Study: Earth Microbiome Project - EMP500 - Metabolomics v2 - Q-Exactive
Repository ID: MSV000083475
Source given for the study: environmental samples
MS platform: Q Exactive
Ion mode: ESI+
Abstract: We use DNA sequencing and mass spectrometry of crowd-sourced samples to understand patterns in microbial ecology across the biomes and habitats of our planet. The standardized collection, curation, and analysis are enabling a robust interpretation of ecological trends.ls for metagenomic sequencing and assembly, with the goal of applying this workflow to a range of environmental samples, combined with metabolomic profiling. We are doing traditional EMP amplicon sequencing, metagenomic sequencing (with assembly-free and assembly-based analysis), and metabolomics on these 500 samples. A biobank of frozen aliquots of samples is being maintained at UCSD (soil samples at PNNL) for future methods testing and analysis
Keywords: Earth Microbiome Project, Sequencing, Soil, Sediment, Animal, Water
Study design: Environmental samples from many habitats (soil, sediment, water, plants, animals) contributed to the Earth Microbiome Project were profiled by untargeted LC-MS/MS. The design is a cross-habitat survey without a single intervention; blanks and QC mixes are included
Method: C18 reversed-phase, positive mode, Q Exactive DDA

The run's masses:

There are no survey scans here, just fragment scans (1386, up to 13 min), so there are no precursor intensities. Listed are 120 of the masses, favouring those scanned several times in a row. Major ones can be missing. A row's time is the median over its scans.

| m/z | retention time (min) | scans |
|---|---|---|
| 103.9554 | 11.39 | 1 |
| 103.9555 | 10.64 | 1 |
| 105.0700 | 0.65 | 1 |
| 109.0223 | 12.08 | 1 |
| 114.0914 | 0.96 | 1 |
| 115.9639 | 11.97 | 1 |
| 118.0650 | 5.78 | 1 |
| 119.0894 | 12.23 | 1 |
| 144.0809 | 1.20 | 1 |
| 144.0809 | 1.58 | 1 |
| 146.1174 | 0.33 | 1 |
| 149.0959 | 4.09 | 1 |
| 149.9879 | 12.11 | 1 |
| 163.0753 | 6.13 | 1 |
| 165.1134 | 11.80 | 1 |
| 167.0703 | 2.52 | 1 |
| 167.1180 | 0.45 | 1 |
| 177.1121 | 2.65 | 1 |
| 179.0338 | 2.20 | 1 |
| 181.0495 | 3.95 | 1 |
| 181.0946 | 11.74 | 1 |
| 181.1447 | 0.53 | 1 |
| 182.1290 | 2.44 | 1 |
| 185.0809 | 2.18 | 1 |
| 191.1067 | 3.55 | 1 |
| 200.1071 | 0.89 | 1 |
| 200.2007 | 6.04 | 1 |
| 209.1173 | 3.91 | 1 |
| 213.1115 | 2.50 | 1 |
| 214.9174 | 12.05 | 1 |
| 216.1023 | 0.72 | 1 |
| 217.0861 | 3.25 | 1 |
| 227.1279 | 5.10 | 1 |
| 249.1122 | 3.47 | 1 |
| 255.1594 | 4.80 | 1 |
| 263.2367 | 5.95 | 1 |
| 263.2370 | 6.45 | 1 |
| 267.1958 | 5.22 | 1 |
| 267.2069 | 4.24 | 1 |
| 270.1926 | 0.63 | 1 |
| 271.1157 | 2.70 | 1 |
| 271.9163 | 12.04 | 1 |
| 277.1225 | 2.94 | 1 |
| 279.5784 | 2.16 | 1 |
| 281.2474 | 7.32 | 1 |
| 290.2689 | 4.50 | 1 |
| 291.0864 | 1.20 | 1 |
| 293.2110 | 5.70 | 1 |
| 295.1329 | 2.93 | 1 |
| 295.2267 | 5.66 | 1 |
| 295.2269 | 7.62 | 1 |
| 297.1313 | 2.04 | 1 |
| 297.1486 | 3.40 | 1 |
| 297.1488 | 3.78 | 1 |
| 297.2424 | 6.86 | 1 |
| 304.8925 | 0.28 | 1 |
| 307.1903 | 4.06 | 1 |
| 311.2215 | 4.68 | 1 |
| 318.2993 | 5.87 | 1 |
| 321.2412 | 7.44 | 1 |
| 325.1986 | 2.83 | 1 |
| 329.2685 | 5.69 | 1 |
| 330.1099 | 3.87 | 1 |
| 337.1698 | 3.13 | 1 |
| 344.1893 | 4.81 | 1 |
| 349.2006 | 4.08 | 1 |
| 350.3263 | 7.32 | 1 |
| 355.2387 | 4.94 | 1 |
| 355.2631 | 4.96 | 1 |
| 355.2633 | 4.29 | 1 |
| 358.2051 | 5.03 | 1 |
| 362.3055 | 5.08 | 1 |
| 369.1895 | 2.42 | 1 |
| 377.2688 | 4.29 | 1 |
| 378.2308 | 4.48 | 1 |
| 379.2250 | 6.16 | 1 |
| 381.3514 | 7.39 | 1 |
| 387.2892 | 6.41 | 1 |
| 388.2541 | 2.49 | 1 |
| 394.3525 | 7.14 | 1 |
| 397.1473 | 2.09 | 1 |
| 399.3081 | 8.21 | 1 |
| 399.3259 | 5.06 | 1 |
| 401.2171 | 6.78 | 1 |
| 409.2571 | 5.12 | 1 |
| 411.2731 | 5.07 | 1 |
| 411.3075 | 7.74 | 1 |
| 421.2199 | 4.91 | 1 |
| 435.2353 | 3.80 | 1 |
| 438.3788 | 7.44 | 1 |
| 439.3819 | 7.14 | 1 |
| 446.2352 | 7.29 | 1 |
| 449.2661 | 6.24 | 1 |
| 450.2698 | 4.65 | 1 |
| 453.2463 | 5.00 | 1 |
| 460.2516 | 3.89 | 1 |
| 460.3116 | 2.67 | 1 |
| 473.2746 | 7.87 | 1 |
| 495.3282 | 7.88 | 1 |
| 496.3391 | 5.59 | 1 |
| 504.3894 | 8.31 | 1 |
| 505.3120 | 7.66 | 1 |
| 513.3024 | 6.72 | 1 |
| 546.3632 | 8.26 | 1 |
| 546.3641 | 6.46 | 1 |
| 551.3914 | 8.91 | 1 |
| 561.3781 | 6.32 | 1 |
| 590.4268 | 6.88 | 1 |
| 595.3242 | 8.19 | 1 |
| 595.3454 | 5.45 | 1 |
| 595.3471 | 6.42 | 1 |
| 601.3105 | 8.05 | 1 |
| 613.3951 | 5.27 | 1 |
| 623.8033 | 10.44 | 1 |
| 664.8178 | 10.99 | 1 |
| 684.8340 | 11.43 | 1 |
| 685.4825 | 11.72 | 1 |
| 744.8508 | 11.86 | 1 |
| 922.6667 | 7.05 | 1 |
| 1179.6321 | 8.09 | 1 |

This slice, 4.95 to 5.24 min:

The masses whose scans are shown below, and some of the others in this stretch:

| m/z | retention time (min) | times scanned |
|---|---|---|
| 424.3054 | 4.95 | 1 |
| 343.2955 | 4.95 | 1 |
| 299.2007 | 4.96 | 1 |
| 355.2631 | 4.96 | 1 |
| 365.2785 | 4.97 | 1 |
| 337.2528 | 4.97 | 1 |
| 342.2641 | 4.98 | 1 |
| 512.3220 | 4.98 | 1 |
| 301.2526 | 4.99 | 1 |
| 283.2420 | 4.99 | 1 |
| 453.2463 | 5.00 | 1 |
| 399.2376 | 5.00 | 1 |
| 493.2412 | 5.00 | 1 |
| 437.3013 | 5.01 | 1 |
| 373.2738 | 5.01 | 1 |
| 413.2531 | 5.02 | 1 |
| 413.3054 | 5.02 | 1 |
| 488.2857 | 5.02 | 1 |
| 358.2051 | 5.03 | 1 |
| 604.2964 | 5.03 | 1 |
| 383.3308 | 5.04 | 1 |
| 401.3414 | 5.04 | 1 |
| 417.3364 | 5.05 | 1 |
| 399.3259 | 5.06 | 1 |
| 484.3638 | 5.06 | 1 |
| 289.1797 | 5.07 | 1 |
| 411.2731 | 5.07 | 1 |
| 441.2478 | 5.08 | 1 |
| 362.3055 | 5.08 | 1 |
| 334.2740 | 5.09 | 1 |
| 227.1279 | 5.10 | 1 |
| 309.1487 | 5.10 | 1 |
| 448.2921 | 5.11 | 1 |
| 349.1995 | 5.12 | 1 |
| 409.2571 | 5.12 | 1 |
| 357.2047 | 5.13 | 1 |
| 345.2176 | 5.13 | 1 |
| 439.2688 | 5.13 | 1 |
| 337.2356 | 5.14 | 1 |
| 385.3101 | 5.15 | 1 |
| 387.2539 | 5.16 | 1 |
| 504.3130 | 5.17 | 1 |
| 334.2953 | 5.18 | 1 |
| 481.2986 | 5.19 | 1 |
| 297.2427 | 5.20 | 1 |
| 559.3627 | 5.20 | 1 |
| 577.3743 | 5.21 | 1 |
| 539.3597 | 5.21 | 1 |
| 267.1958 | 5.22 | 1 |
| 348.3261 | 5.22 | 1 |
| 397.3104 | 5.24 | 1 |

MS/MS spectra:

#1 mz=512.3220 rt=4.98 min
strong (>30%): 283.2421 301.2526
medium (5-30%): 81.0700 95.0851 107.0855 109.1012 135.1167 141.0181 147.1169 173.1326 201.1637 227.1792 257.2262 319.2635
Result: Ion C27H46NO8+, likely [M+NH4]+ of C27H42O8; structure open. Likely class: Steroids and steroid derivatives.
Possible structures for C27H42O8 [M+NH4]+ (probability):
CC(=O)C1CCC2C3CCC4CC(OC5OC(C(=O)O)C(O)C(O)C5O)CCC4(C)C3CCC12C (in silico) (0.19)
something else (0.81)
Peaks:
81.0700: C6H9+
95.0851: C7H11+
107.0855: C8H11+
109.1012: C8H13+
135.1167: C10H15+
141.0181: C6H5O4+
147.1169: C11H15+
173.1326: C13H17+
201.1637: C15H21+
227.1792: C17H23+
257.2262: C19H29+
283.2421: C21H31+
301.2526: C21H33O+
319.2635: C21H35O2+ (loss of C6H11NO6)

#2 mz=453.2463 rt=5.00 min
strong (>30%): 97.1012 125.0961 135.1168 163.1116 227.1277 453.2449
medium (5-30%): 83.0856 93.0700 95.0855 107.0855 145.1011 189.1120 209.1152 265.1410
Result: Best ion formula, uncertain: C22H38NaO8+. Another ion of the same compound would help confirm this.
Peaks:
83.0856: C6H11+
93.0700: C7H9+
95.0855: C7H11+
97.1012: C7H13+
107.0855: C8H11+
125.0961: C8H13O+
135.1168: C10H15+
145.1011: C11H13+
163.1116: C11H15O+
189.1120: C9H17O4+
209.1152: C10H18NaO3+
227.1277: C12H19O4+
265.1410: C13H22NaO4+ (loss of C9H16O4)
453.2449: precursor

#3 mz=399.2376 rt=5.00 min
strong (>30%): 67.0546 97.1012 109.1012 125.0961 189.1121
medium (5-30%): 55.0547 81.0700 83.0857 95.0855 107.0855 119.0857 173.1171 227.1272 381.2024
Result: Ion C21H35O7+, likely [M+H]+ of C21H34O7; structure open. A better scan would help confirm this.
Peaks:
55.0547: C4H7+
67.0546: C5H7+
81.0700: C6H9+
83.0857: C6H11+
95.0855: C7H11+
97.1012: C7H13+
107.0855: C8H11+
109.1012: C8H13+
119.0857: C9H11+
125.0961: C8H13O+
173.1171: C9H17O3+
189.1121: C9H17O4+
227.1272: C12H19O4+ (loss of C9H16O3)

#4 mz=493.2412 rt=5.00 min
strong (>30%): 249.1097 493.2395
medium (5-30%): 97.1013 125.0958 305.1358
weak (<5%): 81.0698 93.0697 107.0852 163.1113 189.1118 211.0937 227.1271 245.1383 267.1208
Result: Ion C24H38NaO9+, likely [M+Na]+ of C24H38O9; structure open.
Peaks:
97.1013: C7H13+
107.0852: C8H11+
125.0958: C8H13O+
163.1113: C11H15O+
189.1118: C9H17O4+
211.0937: C9H16NaO4+
227.1271: C12H19O4+
245.1383: C12H21O5+
249.1097: C12H18NaO4+
267.1208: C12H20NaO5+
305.1358: C15H22NaO5+ (loss of C9H16O4)
493.2395: precursor

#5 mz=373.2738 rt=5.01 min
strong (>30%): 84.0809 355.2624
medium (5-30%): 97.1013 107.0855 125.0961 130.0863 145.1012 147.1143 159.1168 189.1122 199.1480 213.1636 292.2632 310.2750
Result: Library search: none. Formula: undetermined. Losses from the precursor: H2O to 355.2624. Small ions: 159.1168 C12H15+, 145.1012 C11H13+, 130.0863 C6H12NO2+, 125.0961 C8H13O+, 107.0855 C8H11+, 97.1013 C7H13+, 84.0809 C5H10N+. Often a marker: 84.0809 (lysine or pipecolate immonium); isomers are possible.

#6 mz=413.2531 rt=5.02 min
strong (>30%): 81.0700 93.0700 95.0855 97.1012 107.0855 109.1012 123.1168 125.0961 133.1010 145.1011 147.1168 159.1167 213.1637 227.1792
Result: Best ion formula, uncertain: C22H37O7+.
Peaks:
81.0700: C6H9+
93.0700: C7H9+
95.0855: C7H11+
97.1012: C7H13+
107.0855: C8H11+
109.1012: C8H13+
123.1168: C9H15+
125.0961: C8H13O+
133.1010: C10H13+
145.1011: C11H13+
147.1168: C11H15+
159.1167: C12H15+
213.1637: C16H21+
227.1792: C17H23+

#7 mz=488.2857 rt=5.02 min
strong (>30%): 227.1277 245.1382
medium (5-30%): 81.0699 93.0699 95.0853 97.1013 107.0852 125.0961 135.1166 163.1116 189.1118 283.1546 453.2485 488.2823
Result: Appears at about the same time as scan 4, and the two masses fit one molecule, C24H38O9, as [M+Na]+ there and [M+NH4]+ here. That would make the ion C24H42NO9+.
Peaks:
81.0699: C6H9+
93.0699: C7H9+
95.0853: C7H11+
97.1013: C7H13+
107.0852: C8H11+
125.0961: C8H13O+
135.1166: C10H15+
163.1116: C11H15O+
189.1118: C9H17O4+
227.1277: C12H19O4+
245.1382: C12H21O5+
283.1546: C15H23O5+
453.2485: C24H37O8+ (loss of H2O + NH3)
488.2823: precursor

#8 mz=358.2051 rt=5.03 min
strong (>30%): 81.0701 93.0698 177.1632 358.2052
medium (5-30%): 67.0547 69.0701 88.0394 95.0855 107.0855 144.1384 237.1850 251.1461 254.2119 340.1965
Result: Composition C18H32NO4S+; not identified further.
Peaks:
67.0547: C5H7+
69.0701: C5H9+
81.0701: C6H9+
88.0394: C3H6NO2+
93.0698: C7H9+
95.0855: C7H11+
107.0855: C8H11+
144.1384: C8H18NO+
177.1632: C13H21+ (loss of C5H11NO4S)
237.1850: C15H25O2+ (loss of C3H7NO2S)
251.1461: C15H23OS+ (loss of C3H9NO3)
254.2119: C15H28NO2+ (loss of C3H4O2S)
358.2052: precursor

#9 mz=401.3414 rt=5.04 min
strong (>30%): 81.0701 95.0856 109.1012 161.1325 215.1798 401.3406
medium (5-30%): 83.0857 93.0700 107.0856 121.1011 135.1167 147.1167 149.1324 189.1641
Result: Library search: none. Formula: undetermined. Small ions: 161.1325 C12H17+, 149.1324 C11H17+, 147.1167 C11H15+, 135.1167 C10H15+, 121.1011 C9H13+, 109.1012 C8H13+, 107.0856 C8H11+, 95.0856 C7H11+, 93.0700 C7H9+, 83.0857 C6H11+, 81.0701 C6H9+.

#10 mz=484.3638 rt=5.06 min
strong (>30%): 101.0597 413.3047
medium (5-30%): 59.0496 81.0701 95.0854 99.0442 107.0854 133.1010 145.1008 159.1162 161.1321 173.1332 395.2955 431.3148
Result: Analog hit: trihydroxycholestanoic acid | CC(CCCC(C)C1CCC2C3C(O)CC4CC(O)CCC4(C)C3CC(O)C12C)C(=O)O | [M+NH4]+ | delta +15.9949 | +O. Ion C27H50NO6+, neutral C27H46O6. Treat the relationship as a lead only.
Peaks:
81.0701: C6H9+
95.0854: C7H11+
107.0854: C8H11+
133.1010: C10H13+
145.1008: C11H13+
159.1162: C12H15+
161.1321: C12H17+
173.1332: C13H17+
395.2955: C27H39O2+
413.3047: C27H41O3+
431.3148: C27H43O4+ (loss of 2 H2O + NH3)

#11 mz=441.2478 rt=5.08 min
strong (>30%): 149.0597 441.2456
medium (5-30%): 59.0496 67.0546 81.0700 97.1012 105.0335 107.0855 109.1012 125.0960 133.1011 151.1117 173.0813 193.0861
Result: Best ion formula, uncertain: C23H37O8+. Possibly formed in the source.
Peaks:
59.0496: C3H7O+
67.0546: C5H7+
81.0700: C6H9+
97.1012: C7H13+
105.0335: C7H5O+
107.0855: C8H11+
109.1012: C8H13+
125.0960: C8H13O+
133.1011: C10H13+
149.0597: C9H9O2+
151.1117: C10H15O+
173.0813: C8H13O4+
193.0861: C11H13O3+
441.2456: precursor

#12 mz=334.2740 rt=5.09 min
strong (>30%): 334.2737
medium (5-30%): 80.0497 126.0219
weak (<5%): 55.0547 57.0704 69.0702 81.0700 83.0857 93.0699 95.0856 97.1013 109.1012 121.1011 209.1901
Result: Ion C21H36NO2+, likely [M]+ of C21H36NO2; structure open.
Possible structures for C21H36NO2 [M]+ (probability):
16-pyridin-1-ium-1-ylhexadecanoic acid, O=C(O)CCCCCCCCCCCCCCC[n+]1ccccc1 (0.31)
something else (0.69)
Peaks:
55.0547: C4H7+
57.0704: C4H9+
69.0702: C5H9+
80.0497: C5H6N+
81.0700: C6H9+
83.0857: C6H11+
93.0699: C7H9+
95.0856: C7H11+
97.1013: C7H13+
109.1012: C8H13+
121.1011: C9H13+
209.1901: C14H25O+ (loss of C7H11NO)
334.2737: precursor

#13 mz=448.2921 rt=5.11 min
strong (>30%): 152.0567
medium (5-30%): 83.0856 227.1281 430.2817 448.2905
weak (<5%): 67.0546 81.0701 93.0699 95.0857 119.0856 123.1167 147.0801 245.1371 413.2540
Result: Ion C23H38N5O4+, likely [M+H]+ of C23H37N5O4; structure open.
Possible structures for C23H37N5O4 [M+H]+ (probability):
O=C(O)CCCCCCCCCCCCCCCCC(=O)Nc1nc2[nH]cnc2c(=O)[nH]1 (in silico) (0.18)
something else (0.82)
Peaks:
83.0856: C6H11+
152.0567: C5H6N5O+
227.1281: C12H19O4+
413.2540: C23H33N4O3+ (loss of H2O + NH3)
430.2817: C23H36N5O3+ (loss of H2O)
448.2905: precursor

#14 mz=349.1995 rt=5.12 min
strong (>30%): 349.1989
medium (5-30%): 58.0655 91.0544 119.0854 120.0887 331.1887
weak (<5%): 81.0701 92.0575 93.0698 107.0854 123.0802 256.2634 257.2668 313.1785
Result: Best ion formula, uncertain: C18H30NaO5+. A better scan would help confirm this.
Peaks:
81.0701: C6H9+
91.0544: C7H7+
93.0698: C7H9+
107.0854: C8H11+
119.0854: C9H11+
123.0802: C8H11O+
331.1887: C18H28NaO4+ (loss of H2O)
349.1989: precursor

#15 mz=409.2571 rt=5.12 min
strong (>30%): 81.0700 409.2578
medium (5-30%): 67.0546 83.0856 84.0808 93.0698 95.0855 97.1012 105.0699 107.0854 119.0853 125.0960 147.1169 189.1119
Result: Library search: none. Formula: undetermined. Small ions: 147.1169 C11H15+, 125.0960 C8H13O+, 119.0853 C9H11+, 107.0854 C8H11+, 105.0699 C8H9+, 97.1012 C7H13+, 95.0855 C7H11+, 93.0698 C7H9+, 84.0808 C5H10N+, 83.0856 C6H11+, 81.0700 C6H9+, 67.0546 C5H7+. Often a marker: 84.0808 (lysine or pipecolate immonium); isomers are possible.

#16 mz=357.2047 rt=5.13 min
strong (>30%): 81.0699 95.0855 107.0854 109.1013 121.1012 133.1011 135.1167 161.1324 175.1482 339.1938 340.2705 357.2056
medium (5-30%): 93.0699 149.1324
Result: Ion C20H30NaO4+, likely [M+Na]+ of C20H30O4; structure open.
Peaks:
81.0699: C6H9+
93.0699: C7H9+
95.0855: C7H11+
107.0854: C8H11+
109.1013: C8H13+
121.1012: C9H13+
133.1011: C10H13+
135.1167: C10H15+
149.1324: C11H17+
161.1324: C12H17+ (loss of C8H13NaO4)
175.1482: C13H19+ (loss of C7H11NaO4)
339.1938: C20H28NaO3+ (loss of H2O)
357.2056: precursor

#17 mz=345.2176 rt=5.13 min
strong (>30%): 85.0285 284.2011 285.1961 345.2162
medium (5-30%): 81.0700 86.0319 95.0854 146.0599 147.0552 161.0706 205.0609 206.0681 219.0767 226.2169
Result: Ion C20H29N2O3+, likely [M+H]+ of C20H28N2O3; structure open. A better scan would help confirm this.
Peaks:
81.0700: C6H9+
85.0285: C4H5O2+
95.0854: C7H11+
146.0599: C9H8NO+ (loss of C11H21NO2)
147.0552: C8H7N2O+ (loss of C12H22O2)
161.0706: C9H9N2O+ (loss of C11H20O2)
205.0609: C10H9N2O3+ (loss of C10H20)
206.0681: C10H10N2O3+•
219.0767: C11H11N2O3+ (loss of C9H18)
284.2011: C19H26NO+ (loss of CH3NO2)
285.1961: C18H25N2O+ (loss of C2H4O2)
345.2162: precursor

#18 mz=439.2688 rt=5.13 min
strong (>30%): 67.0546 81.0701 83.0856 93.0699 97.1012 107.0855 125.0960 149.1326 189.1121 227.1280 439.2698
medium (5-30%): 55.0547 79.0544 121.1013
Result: Best ion formula, uncertain: C24H39O7+.
Peaks:
55.0547: C4H7+
67.0546: C5H7+
79.0544: C6H7+
81.0701: C6H9+
83.0856: C6H11+
93.0699: C7H9+
97.1012: C7H13+
107.0855: C8H11+
121.1013: C9H13+
125.0960: C8H13O+
149.1326: C11H17+
189.1121: C9H17O4+
227.1280: C12H19O4+
439.2698: precursor

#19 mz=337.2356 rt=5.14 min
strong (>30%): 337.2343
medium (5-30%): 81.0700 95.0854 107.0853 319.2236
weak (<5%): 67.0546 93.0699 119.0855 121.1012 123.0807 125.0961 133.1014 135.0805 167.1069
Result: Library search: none. Formula: undetermined. Small ions: 167.1069 C10H15O2+, 135.0805 C9H11O+, 133.1014 C10H13+, 125.0961 C8H13O+, 123.0807 C8H11O+, 121.1012 C9H13+, 119.0855 C9H11+, 107.0853 C8H11+, 95.0854 C7H11+, 93.0699 C7H9+, 81.0700 C6H9+, 67.0546 C5H7+.

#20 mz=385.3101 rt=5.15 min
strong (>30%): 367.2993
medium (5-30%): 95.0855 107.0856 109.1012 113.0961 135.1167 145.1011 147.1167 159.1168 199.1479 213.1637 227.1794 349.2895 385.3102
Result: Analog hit: Lithocholic acid | CC(CCC(=O)O)C1CCC2C3CCC4CC(O)CCC4(C)C3CCC12C | [M+H-2H2O]+ | delta +44.0262 | +C2H4O. That gives C26H41O2+. Treat the relationship as a lead only.
Peaks:
95.0855: C7H11+
107.0856: C8H11+
109.1012: C8H13+
135.1167: C10H15+
145.1011: C11H13+
147.1167: C11H15+
159.1168: C12H15+
199.1479: C15H19+ (loss of C11H22O2)
213.1637: C16H21+ (loss of C10H20O2)
227.1794: C17H23+ (loss of C9H18O2)
367.2993: C26H39O+ (loss of H2O)
385.3102: precursor

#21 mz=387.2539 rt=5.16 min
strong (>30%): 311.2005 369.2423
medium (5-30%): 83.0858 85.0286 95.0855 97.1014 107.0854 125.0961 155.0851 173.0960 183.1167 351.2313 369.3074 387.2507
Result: Best ion formula, uncertain: C24H35O4+.
Possible structures for C24H34O4 [M+H]+ (probability):
Bufalin, CC12CCC(O)CC1CCC1C2CCC2(C)C(c3ccc(=O)oc3)CCC12O (0.11)
3,12-Dioxo-5beta-chol-14-en-24-oic Acid, CC(CCC(=O)O)C1CC=C2C3CCC4CC(=O)CCC4(C)C3CC(=O)C21C (0.03)
something else (0.86)
Peaks:
83.0858: C6H11+
85.0286: C4H5O2+
95.0855: C7H11+
97.1014: C7H13+
107.0854: C8H11+
125.0961: C8H13O+
155.0851: C12H11+
173.0960: C12H13O+
183.1167: C14H15+
311.2005: C21H27O2+ (loss of C3H8O2)
351.2313: C24H31O2+ (loss of 2 H2O)
369.2423: C24H33O3+ (loss of H2O)
387.2507: precursor

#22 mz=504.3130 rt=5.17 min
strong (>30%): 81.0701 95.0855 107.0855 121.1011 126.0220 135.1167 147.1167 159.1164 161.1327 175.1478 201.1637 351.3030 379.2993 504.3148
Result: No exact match. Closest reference: Tauro-Obeticholic acid, CCC1C(O)C2C3CCC(C(C)CCC(=O)NCCS(=O)(=O)O)C3(C)CCC2C2(C)CCC(O)CC12 ([M+H-2H2O]+ 492.3142), shifted by +12.0000 (+C). Ion formula C29H46NO4S+. The formula is firmer than the structure.
Peaks:
81.0701: C6H9+
95.0855: C7H11+
107.0855: C8H11+
121.1011: C9H13+
126.0220: C2H8NO3S+
135.1167: C10H15+
147.1167: C11H15+
159.1164: C12H15+
161.1327: C12H17+
175.1478: C13H19+
201.1637: C15H21+
379.2993: C27H39O+ (loss of C2H7NO3S)
504.3148: precursor

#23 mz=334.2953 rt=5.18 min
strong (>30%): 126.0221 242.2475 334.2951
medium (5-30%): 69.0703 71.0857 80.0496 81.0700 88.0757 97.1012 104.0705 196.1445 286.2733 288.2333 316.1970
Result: Best ion formula, uncertain: C18H40NO4+. Likely class: Fatty Acyls.
Peaks:
69.0703: C5H9+
71.0857: C5H11+
81.0700: C6H9+
97.1012: C7H13+
242.2475: C15H32NO+ (loss of C3H8O3)
286.2733: C17H36NO2+ (loss of CH4O2)
334.2951: precursor

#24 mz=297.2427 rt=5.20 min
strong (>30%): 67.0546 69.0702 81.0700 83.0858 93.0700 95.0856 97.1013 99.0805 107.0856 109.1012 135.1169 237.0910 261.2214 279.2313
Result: Tentatively the lipid FA 18:1;O2 (C18H34O4, [M+H-H2O]+).
Peaks:
67.0546: C5H7+
69.0702: C5H9+
81.0700: C6H9+
83.0858: C6H11+
93.0700: C7H9+
95.0856: C7H11+
97.1013: C7H13+
99.0805: C6H11O+ (loss of C12H22O2)
107.0856: C8H11+ (loss of C10H22O3)
109.1012: C8H13+ (loss of C10H20O3)
135.1169: C10H15+ (loss of C8H18O3)
261.2214: C18H29O+ (loss of 2 H2O)
279.2313: C18H31O2+ (loss of H2O)

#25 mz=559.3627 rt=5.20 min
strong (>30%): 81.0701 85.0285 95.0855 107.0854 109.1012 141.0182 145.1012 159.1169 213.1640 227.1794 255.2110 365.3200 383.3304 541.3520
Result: Composition C33H51O7+; not identified further.
Peaks:
81.0701: C6H9+
85.0285: C4H5O2+
95.0855: C7H11+
107.0854: C8H11+
109.1012: C8H13+
141.0182: C6H5O4+
145.1012: C11H13+
159.1169: C12H15+
213.1640: C16H21+
227.1794: C17H23+
255.2110: C19H27+
365.3200: C27H41+ (loss of C6H10O7)
383.3304: C27H43O+ (loss of C6H8O6)
541.3520: C33H49O6+ (loss of H2O)

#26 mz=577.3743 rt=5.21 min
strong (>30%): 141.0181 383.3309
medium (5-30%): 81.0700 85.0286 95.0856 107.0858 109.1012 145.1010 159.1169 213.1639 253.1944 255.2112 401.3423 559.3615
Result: Best ion formula, uncertain: C33H53O8+.
Peaks:
81.0700: C6H9+
85.0286: C4H5O2+
95.0856: C7H11+
107.0858: C8H11+
109.1012: C8H13+
141.0181: C6H5O4+
145.1010: C11H13+
159.1169: C12H15+
213.1639: C16H21+
253.1944: C19H25+
255.2112: C19H27+
383.3309: C27H43O+ (loss of C6H10O7)
401.3423: C27H45O2+ (loss of C6H8O6)
559.3615: C33H51O7+ (loss of H2O)

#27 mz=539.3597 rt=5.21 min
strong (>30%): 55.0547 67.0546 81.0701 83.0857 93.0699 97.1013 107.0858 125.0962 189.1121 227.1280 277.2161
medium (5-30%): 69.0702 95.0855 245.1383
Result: Best ion formula, uncertain: C30H51O8+.
Peaks:
55.0547: C4H7+
67.0546: C5H7+
69.0702: C5H9+
81.0701: C6H9+
83.0857: C6H11+
93.0699: C7H9+
95.0855: C7H11+
97.1013: C7H13+
107.0858: C8H11+
125.0962: C8H13O+
189.1121: C9H17O4+
227.1280: C12H19O4+
245.1383: C12H21O5+
277.2161: C18H29O2+

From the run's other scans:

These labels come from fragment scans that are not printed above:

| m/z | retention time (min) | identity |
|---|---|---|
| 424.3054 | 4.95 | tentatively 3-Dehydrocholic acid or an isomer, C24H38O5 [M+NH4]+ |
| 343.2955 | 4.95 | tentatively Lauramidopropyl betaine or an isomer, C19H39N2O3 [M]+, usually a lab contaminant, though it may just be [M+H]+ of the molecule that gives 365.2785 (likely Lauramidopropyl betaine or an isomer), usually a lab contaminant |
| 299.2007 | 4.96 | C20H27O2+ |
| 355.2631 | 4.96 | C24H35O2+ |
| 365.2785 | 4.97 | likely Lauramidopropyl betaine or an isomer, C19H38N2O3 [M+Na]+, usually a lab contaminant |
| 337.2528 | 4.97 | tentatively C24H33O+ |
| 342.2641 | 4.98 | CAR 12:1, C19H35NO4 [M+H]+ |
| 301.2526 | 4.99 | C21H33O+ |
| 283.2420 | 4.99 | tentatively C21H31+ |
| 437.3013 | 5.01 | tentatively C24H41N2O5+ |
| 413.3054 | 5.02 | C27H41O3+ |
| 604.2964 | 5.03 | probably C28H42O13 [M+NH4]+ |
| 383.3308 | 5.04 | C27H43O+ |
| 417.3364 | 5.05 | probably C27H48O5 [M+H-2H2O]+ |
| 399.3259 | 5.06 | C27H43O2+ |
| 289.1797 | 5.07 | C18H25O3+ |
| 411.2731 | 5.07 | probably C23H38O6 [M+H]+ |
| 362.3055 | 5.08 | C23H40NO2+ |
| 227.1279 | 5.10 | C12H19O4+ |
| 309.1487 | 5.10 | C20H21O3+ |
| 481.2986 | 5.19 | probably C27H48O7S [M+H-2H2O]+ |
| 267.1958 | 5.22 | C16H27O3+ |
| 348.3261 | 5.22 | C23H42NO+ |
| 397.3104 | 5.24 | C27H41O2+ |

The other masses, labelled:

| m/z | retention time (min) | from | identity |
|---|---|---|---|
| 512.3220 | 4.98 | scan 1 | probably C27H42O8 [M+NH4]+ |
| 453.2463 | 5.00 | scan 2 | tentatively C22H38NaO8+ |
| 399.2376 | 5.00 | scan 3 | probably C21H34O7 [M+H]+ |
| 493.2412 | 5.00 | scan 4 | probably C24H38O9 [M+Na]+ |
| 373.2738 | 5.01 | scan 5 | unassigned |
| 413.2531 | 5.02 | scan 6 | tentatively C22H37O7+ |
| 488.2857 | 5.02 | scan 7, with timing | probably [M+NH4]+ of the molecule that gives 493.2412 (C24H38O9) |
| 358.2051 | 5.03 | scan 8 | C18H32NO4S+ |
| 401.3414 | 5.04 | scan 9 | unassigned |
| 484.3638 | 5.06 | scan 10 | probably C27H46O6 [M+NH4]+ |
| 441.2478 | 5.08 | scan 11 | tentatively C23H37O8+ |
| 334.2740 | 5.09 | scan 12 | probably C21H36NO2 [M]+ |
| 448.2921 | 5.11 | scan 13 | probably C23H37N5O4 [M+H]+ |
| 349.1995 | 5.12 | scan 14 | tentatively C18H30NaO5+ |
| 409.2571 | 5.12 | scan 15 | unassigned |
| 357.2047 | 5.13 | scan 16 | probably C20H30O4 [M+Na]+ |
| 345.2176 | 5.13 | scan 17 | probably C20H28N2O3 [M+H]+ |
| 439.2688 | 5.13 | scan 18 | tentatively C24H39O7+ |
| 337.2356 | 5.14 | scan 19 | unassigned |
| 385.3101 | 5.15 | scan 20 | C26H41O2+ |
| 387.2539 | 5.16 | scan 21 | tentatively C24H35O4+ |
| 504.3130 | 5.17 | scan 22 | C29H46NO4S+ |
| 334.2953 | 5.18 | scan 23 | tentatively C18H40NO4+ |
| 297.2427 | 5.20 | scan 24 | tentatively FA 18:1;O2, C18H34O4 [M+H-H2O]+ |
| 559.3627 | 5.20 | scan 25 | C33H51O7+ |
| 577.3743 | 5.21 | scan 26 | tentatively C33H53O8+ |
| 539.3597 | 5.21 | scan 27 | tentatively C30H51O8+ |

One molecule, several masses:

- At 5.00 min, 2 masses probably come from one molecule, C24H38O9: 493.2412 [M+Na]+ and 488.2857 [M+NH4]+.